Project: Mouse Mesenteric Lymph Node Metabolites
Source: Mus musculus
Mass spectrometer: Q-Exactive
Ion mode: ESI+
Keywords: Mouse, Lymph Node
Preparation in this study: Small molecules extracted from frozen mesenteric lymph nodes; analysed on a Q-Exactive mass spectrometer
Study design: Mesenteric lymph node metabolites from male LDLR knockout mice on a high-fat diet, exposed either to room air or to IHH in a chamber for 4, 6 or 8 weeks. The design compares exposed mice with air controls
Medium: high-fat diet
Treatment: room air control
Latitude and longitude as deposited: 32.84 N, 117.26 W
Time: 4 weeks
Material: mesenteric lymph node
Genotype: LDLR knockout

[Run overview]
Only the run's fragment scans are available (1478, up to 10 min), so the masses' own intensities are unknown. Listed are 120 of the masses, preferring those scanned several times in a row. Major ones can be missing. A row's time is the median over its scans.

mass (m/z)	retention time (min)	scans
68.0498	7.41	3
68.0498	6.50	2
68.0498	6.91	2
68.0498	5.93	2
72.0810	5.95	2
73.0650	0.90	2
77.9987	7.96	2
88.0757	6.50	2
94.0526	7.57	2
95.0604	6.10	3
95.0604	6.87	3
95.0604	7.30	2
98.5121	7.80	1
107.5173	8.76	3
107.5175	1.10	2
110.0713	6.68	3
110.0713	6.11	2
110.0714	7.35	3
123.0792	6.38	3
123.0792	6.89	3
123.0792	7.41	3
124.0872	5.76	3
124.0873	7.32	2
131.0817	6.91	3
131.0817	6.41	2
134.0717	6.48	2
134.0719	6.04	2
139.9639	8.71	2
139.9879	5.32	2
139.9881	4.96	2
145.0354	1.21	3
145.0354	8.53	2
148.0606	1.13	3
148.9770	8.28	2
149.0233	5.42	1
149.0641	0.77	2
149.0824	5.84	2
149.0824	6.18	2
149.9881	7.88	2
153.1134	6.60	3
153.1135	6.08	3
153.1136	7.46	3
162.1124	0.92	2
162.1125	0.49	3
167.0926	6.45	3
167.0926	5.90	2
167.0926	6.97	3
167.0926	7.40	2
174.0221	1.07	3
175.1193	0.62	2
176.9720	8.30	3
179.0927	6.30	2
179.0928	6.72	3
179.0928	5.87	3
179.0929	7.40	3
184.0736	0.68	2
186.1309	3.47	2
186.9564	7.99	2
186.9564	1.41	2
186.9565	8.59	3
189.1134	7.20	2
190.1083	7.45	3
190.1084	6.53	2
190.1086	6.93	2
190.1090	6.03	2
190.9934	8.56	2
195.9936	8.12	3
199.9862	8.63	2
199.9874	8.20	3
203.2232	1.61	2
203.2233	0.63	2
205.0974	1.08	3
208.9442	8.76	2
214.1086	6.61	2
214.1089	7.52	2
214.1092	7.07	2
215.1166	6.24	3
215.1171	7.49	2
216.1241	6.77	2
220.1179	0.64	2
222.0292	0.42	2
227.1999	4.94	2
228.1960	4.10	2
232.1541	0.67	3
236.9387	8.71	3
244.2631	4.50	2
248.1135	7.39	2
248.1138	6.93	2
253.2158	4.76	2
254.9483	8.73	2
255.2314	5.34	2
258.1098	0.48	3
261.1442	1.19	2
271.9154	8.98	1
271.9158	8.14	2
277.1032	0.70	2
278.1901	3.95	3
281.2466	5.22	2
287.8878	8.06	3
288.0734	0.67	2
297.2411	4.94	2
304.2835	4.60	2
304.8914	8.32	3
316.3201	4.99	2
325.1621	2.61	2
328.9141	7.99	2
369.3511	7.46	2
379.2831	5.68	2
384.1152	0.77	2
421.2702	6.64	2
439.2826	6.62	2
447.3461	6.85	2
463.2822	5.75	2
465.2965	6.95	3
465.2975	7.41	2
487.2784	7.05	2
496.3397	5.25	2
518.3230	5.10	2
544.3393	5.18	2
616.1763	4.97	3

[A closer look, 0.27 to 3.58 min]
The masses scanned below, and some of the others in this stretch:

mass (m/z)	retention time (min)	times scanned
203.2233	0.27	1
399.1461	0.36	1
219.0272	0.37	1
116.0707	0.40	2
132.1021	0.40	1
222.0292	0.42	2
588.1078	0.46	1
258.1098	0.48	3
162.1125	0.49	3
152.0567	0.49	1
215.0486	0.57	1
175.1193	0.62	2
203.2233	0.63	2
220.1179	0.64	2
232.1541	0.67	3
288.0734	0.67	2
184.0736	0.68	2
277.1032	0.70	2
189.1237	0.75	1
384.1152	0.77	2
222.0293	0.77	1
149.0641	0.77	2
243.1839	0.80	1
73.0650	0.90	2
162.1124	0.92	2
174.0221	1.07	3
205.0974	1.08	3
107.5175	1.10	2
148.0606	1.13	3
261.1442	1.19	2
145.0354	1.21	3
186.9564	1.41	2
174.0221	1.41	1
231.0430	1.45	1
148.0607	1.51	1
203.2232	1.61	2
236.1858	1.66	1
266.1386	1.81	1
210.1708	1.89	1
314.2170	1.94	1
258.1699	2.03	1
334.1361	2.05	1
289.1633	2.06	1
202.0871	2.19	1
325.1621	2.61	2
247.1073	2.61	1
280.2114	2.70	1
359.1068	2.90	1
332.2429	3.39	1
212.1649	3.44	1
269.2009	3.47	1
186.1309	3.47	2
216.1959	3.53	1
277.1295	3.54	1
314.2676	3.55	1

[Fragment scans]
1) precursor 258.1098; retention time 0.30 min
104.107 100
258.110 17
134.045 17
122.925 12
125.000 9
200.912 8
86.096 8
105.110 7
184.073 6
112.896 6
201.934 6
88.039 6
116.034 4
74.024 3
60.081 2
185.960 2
Composition C8H21NO6P+; not identified further.
Annotated peaks: 86.096 = C5H12N+ (C3H9O6P lost); 88.039 = C3H6NO2+; 104.107 = C5H14NO+ (C3H7O5P lost); 116.034 = C4H6NO3+; 125.000 = C2H6O4P+ (C6H15NO2 lost); 184.073 = C5H15NO4P+ (C3H6O2 lost); 258.110 = C8H21NO6P+ precursor

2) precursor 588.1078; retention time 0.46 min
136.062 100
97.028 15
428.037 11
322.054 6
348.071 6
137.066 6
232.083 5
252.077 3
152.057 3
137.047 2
Tentatively CCOC1OC(COP(=O)(O)OP(=O)(O)OCC2OC(n3cnc4c(N)ncnc43)C(O)C2O)C(O)C1O or a related isomer (C17H27N5O14P2, [M+H]+).
Annotated peaks: 97.028 = C5H5O2+; 136.062 = C5H6N5+

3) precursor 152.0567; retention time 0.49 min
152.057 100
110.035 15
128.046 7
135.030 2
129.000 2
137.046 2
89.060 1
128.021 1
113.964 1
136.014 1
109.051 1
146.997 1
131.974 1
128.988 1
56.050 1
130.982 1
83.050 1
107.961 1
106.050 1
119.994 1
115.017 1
Composition C5H6N5O+; not identified further.
Annotated peaks: 56.050 = C3H6N+ (C2N4O lost); 109.051 = C4H5N4+ (HNCO lost); 110.035 = C4H4N3O+ (CH2N2 lost); 135.030 = C5H3N4O+ (NH3 lost); 152.057 = C5H6N5O+ precursor

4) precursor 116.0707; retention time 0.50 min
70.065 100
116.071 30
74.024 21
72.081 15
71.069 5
Composition C5H10NO2+; not identified further. Likely class: Carboxylic acids and derivatives. May be an in-source fragment.
Annotated peaks: 70.065 = C4H8N+ (CH2O2 lost); 72.081 = C4H10N+ (CO2 lost); 74.024 = C2H4NO2+ (C3H6 lost); 116.071 = C5H10NO2+ precursor

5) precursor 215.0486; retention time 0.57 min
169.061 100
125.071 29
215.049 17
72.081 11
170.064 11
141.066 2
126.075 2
Tentative composition C8H11N2O3S+.
Annotated peaks: 125.071 = C6H9N2O+ (C2H2O2S lost); 169.061 = C7H9N2O3+ (CH2S lost); 215.049 = C8H11N2O3S+ precursor

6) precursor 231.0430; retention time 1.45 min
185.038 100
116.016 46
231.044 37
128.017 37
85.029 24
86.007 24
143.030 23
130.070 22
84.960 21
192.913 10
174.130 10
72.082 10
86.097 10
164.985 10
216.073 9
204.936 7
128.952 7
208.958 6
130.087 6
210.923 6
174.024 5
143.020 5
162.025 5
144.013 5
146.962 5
Losses from the precursor: CH2O2 to 185.038. Small ions: 85.029 C4H5O2+, 72.082 C4H10N+. Formula candidates: C8H11N2O4S+ 0.31. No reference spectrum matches.

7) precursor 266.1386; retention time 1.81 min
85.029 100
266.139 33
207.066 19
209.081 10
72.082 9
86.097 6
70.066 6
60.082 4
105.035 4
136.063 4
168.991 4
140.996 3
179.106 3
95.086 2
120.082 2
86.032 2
Composition C14H20NO4+; not identified further.
Annotated peaks: 70.066 = C4H8N+ (C10H12O4 lost); 72.082 = C4H10N+ (C10H10O4 lost); 85.029 = C4H5O2+ (C10H15NO2 lost); 86.097 = C5H12N+ (C9H8O4 lost); 207.066 = C11H11O4+ (C3H9N lost); 209.081 = C11H13O4+ (C3H7N lost); 266.139 = C14H20NO4+ precursor

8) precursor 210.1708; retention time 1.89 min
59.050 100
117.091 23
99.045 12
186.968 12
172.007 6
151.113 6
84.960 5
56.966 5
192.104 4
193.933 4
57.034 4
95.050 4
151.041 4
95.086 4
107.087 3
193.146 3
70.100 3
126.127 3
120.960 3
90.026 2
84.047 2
Likely formula C9H20O4 ([M+NH4]+, ion C9H24NO4+).
Annotated peaks: 57.034 = C3H5O+; 59.050 = C3H7O+; 95.050 = C6H7O+; 99.045 = C5H7O2+; 117.091 = C6H13O2+
Ranked candidates for C9H20O4 [M+NH4]+: 1-[2-(2-hydroxypropoxy)propoxy]propan-2-ol, CC(O)COCC(C)OCC(C)O 14%; 3-[3-(3-hydroxypropoxy)propoxy]propan-1-ol, OCCCOCCCOCCCO 12%; 2-[2-(2-hydroxypropoxy)propoxy]propan-1-ol, CC(O)COC(C)COC(C)CO 7%; something else 67%

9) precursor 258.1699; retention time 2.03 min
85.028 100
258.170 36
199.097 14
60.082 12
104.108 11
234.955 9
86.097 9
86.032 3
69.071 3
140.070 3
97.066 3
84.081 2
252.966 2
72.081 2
CAR 6:1, C13H23NO4, [M+H]+; acylcarnitine by its class-specific fragments.
Annotated peaks: 60.082 = C3H10N+ (C10H14O4 lost); 85.028 = C4H5O2+ (C9H19NO2 lost); 86.097 = C5H12N+ (C8H12O4 lost); 104.108 = C5H14NO+ (C8H10O3 lost); 199.097 = C10H15O4+ (C3H9N lost); 258.170 = C13H24NO4+ precursor

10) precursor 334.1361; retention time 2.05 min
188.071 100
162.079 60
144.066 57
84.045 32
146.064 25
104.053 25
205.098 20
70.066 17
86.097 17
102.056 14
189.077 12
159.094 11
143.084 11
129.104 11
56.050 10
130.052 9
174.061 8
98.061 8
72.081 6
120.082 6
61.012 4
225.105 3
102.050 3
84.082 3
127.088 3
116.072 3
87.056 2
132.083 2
Small ions: 144.066 C6H10NO3+, 120.082 C8H10N+, 102.056 C4H8NO2+, 98.061 C5H8NO+, 86.097 C5H12N+, 84.045 C4H6NO+, 72.081 C4H10N+, 70.066 C4H8N+, 56.050 C3H6N+. No confident formula. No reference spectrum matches.

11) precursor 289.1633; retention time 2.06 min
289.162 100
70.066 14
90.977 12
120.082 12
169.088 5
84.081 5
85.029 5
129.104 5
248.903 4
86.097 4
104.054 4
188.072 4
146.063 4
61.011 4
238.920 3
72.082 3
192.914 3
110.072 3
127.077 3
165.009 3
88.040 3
Small ions: 88.040 C3H6NO2+, 86.097 C5H12N+, 85.029 C4H5O2+, 84.081 C5H10N+, 72.082 C4H10N+, 70.066 C4H8N+. No confident formula. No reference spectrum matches.

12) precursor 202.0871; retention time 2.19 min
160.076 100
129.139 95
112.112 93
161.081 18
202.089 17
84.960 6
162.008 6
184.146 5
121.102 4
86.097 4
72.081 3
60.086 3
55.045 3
Losses from the precursor: C2H2O to 160.076. No confident formula. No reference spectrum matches.

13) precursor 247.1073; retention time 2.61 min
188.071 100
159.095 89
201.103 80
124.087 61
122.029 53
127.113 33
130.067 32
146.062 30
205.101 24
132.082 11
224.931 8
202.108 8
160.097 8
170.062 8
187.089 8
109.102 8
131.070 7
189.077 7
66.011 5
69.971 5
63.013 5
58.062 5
Composition C13H15N2O3+; not identified further. This ion alone may not settle the call. Much of the strong signal is not assigned to this ion.

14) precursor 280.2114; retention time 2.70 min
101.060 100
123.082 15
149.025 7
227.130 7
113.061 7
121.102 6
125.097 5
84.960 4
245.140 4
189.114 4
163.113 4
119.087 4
Likely formula C13H26O5 ([M+NH4]+, ion C13H30NO5+).
Annotated peaks: 101.060 = C5H9O2+; 113.061 = C6H9O2+; 121.102 = C9H13+; 123.082 = C8H11O+; 125.097 = C8H13O+

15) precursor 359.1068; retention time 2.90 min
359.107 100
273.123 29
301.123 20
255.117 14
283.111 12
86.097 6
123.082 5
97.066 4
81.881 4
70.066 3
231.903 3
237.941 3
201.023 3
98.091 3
Small ions: 97.066 C6H9O+, 86.097 C5H12N+, 70.066 C4H8N+. No confident formula. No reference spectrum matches.

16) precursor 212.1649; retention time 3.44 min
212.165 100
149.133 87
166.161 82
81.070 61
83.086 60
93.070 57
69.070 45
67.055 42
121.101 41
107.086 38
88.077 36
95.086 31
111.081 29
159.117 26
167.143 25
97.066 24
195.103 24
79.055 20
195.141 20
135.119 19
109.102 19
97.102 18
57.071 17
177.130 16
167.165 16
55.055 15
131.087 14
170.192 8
Composition C12H22NO2+; not identified further.
Annotated peaks: 55.055 = C4H7+ (C8H15NO2 lost); 57.071 = C4H9+ (C8H13NO2 lost); 67.055 = C5H7+ (C7H15NO2 lost); 69.070 = C5H9+ (C7H13NO2 lost); 79.055 = C6H7+ (C6H15NO2 lost); 81.070 = C6H9+ (C6H13NO2 lost); 83.086 = C6H11+ (C6H11NO2 lost); 88.077 = C4H10NO+ (C8H12O lost); 93.070 = C7H9+ (C5H13NO2 lost); 95.086 = C7H11+ (C5H11NO2 lost); 97.066 = C6H9O+ (C6H13NO lost); 97.102 = C7H13+ (C5H9NO2 lost); 107.086 = C8H11+ (C4H11NO2 lost); 109.102 = C8H13+ (C4H9NO2 lost); 111.081 = C7H11O+ (C5H11NO lost); 121.101 = C9H13+ (C3H9NO2 lost); 149.133 = C11H17+ (CH5NO2 lost); 159.117 = C12H15+ (2 H2O + NH3 lost); 167.143 = C11H19O+ (CH3NO lost); 212.165 = C12H22NO2+ precursor
Ranked candidates: azacyclotridecane-2,13-dione, O=C1CCCCCCCCCCC(=O)N1 as [M+H]+ 16%; 12-amino-12-oxododecanoic acid, NC(=O)CCCCCCCCCCC(=O)O as [M+H-H2O]+ (in silico) 9%; something else 75%

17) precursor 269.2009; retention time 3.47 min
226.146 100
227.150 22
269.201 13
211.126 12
Likely formula C18H24N2 ([M+H]+, ion C18H25N2+).
Ranked candidates for C18H24N2 [M+H]+: 4-N-phenyl-1-N,4-N-di(propan-2-yl)benzene-1,4-diamine, CC(C)Nc1ccc(N(c2ccccc2)C(C)C)cc1 22%; N-propan-2-yl-4-[4-(propan-2-ylamino)phenyl]aniline, CC(C)Nc1ccc(-c2ccc(NC(C)C)cc2)cc1 3%; something else 75%

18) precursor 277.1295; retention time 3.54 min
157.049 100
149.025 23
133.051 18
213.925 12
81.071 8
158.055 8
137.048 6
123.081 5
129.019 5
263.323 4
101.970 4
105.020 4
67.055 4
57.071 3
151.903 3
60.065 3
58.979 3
Formula candidates: C13H17N4O3+ 0.55. The first would be C13H16N4O3 as [M+H]+. Assuming C13H17N4O3+: fragments: 133.051 C6H5N4+, 123.081 C8H11O+, 81.071 C6H9+. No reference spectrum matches.

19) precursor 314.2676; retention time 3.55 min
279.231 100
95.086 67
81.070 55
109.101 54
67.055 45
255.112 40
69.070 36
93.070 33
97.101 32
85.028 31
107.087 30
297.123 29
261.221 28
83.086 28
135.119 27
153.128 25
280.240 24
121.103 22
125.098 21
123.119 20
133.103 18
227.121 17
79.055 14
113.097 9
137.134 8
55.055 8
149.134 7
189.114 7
Composition C18H36NO3+; not identified further.
Annotated peaks: 55.055 = C4H7+; 67.055 = C5H7+; 69.070 = C5H9+; 79.055 = C6H7+; 81.070 = C6H9+; 83.086 = C6H11+; 85.028 = C4H5O2+; 93.070 = C7H9+; 95.086 = C7H11+; 97.101 = C7H13+; 109.101 = C8H13+; 113.097 = C7H13O+; 137.134 = C10H17+ (C8H19NO3 lost); 153.128 = C10H17O+ (C8H19NO2 lost); 261.221 = C18H29O+ (2 H2O + NH3 lost); 279.231 = C18H31O2+ (H2O + NH3 lost)

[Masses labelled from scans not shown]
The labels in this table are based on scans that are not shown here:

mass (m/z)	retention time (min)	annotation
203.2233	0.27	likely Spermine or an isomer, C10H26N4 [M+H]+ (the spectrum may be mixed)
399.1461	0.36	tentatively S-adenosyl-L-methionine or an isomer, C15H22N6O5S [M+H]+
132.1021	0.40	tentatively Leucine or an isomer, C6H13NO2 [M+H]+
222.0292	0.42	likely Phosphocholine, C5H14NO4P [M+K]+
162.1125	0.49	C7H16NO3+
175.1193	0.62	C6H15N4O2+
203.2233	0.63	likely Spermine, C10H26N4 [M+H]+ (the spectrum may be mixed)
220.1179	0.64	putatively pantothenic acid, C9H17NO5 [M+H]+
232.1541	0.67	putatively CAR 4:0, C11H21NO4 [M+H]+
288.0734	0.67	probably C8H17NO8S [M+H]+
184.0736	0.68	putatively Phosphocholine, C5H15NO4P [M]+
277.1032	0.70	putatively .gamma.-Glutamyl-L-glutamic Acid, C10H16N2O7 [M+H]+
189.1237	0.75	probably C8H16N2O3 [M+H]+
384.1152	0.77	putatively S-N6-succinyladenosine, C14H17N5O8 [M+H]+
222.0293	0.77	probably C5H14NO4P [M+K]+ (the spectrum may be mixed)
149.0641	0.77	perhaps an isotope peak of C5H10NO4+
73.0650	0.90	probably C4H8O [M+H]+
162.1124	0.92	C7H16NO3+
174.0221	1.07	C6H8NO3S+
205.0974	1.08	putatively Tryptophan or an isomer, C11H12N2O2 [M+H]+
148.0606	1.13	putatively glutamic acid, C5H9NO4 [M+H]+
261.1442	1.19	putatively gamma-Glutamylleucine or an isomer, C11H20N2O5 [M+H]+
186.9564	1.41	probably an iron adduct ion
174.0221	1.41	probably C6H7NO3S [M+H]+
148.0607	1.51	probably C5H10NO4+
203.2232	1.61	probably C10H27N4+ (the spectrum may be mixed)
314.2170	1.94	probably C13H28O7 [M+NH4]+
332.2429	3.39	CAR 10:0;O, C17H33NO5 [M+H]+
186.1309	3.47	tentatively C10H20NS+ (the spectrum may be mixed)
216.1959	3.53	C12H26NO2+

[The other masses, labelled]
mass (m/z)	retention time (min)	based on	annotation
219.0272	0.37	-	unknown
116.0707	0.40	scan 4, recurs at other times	C5H10NO2+ (perhaps background, or a peak's tail)
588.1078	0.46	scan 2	tentatively CCOC1OC(COP(=O)(O)OP(=O)(O)OCC2OC(n3cnc4c(N)ncnc43)C(O)C2O)C(O)C1O or an isomer, C17H27N5O14P2 [M+H]+
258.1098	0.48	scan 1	C8H21NO6P+
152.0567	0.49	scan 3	C5H6N5O+
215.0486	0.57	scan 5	tentatively C8H11N2O3S+
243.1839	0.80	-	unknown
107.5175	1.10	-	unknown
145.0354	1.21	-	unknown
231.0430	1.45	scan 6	unknown
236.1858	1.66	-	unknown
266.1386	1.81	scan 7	C14H20NO4+
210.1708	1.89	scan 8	probably C9H20O4 [M+NH4]+
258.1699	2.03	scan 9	CAR 6:1, C13H23NO4 [M+H]+
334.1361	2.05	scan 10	unknown
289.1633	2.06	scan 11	unknown
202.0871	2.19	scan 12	unknown
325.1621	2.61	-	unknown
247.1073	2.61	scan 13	probably C13H15N2O3+ (the spectrum may be mixed)
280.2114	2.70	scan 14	probably C13H26O5 [M+NH4]+
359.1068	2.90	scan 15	unknown
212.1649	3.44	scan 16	C12H22NO2+
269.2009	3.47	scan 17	probably C18H24N2 [M+H]+
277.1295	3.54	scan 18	unknown
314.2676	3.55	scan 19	C18H36NO3+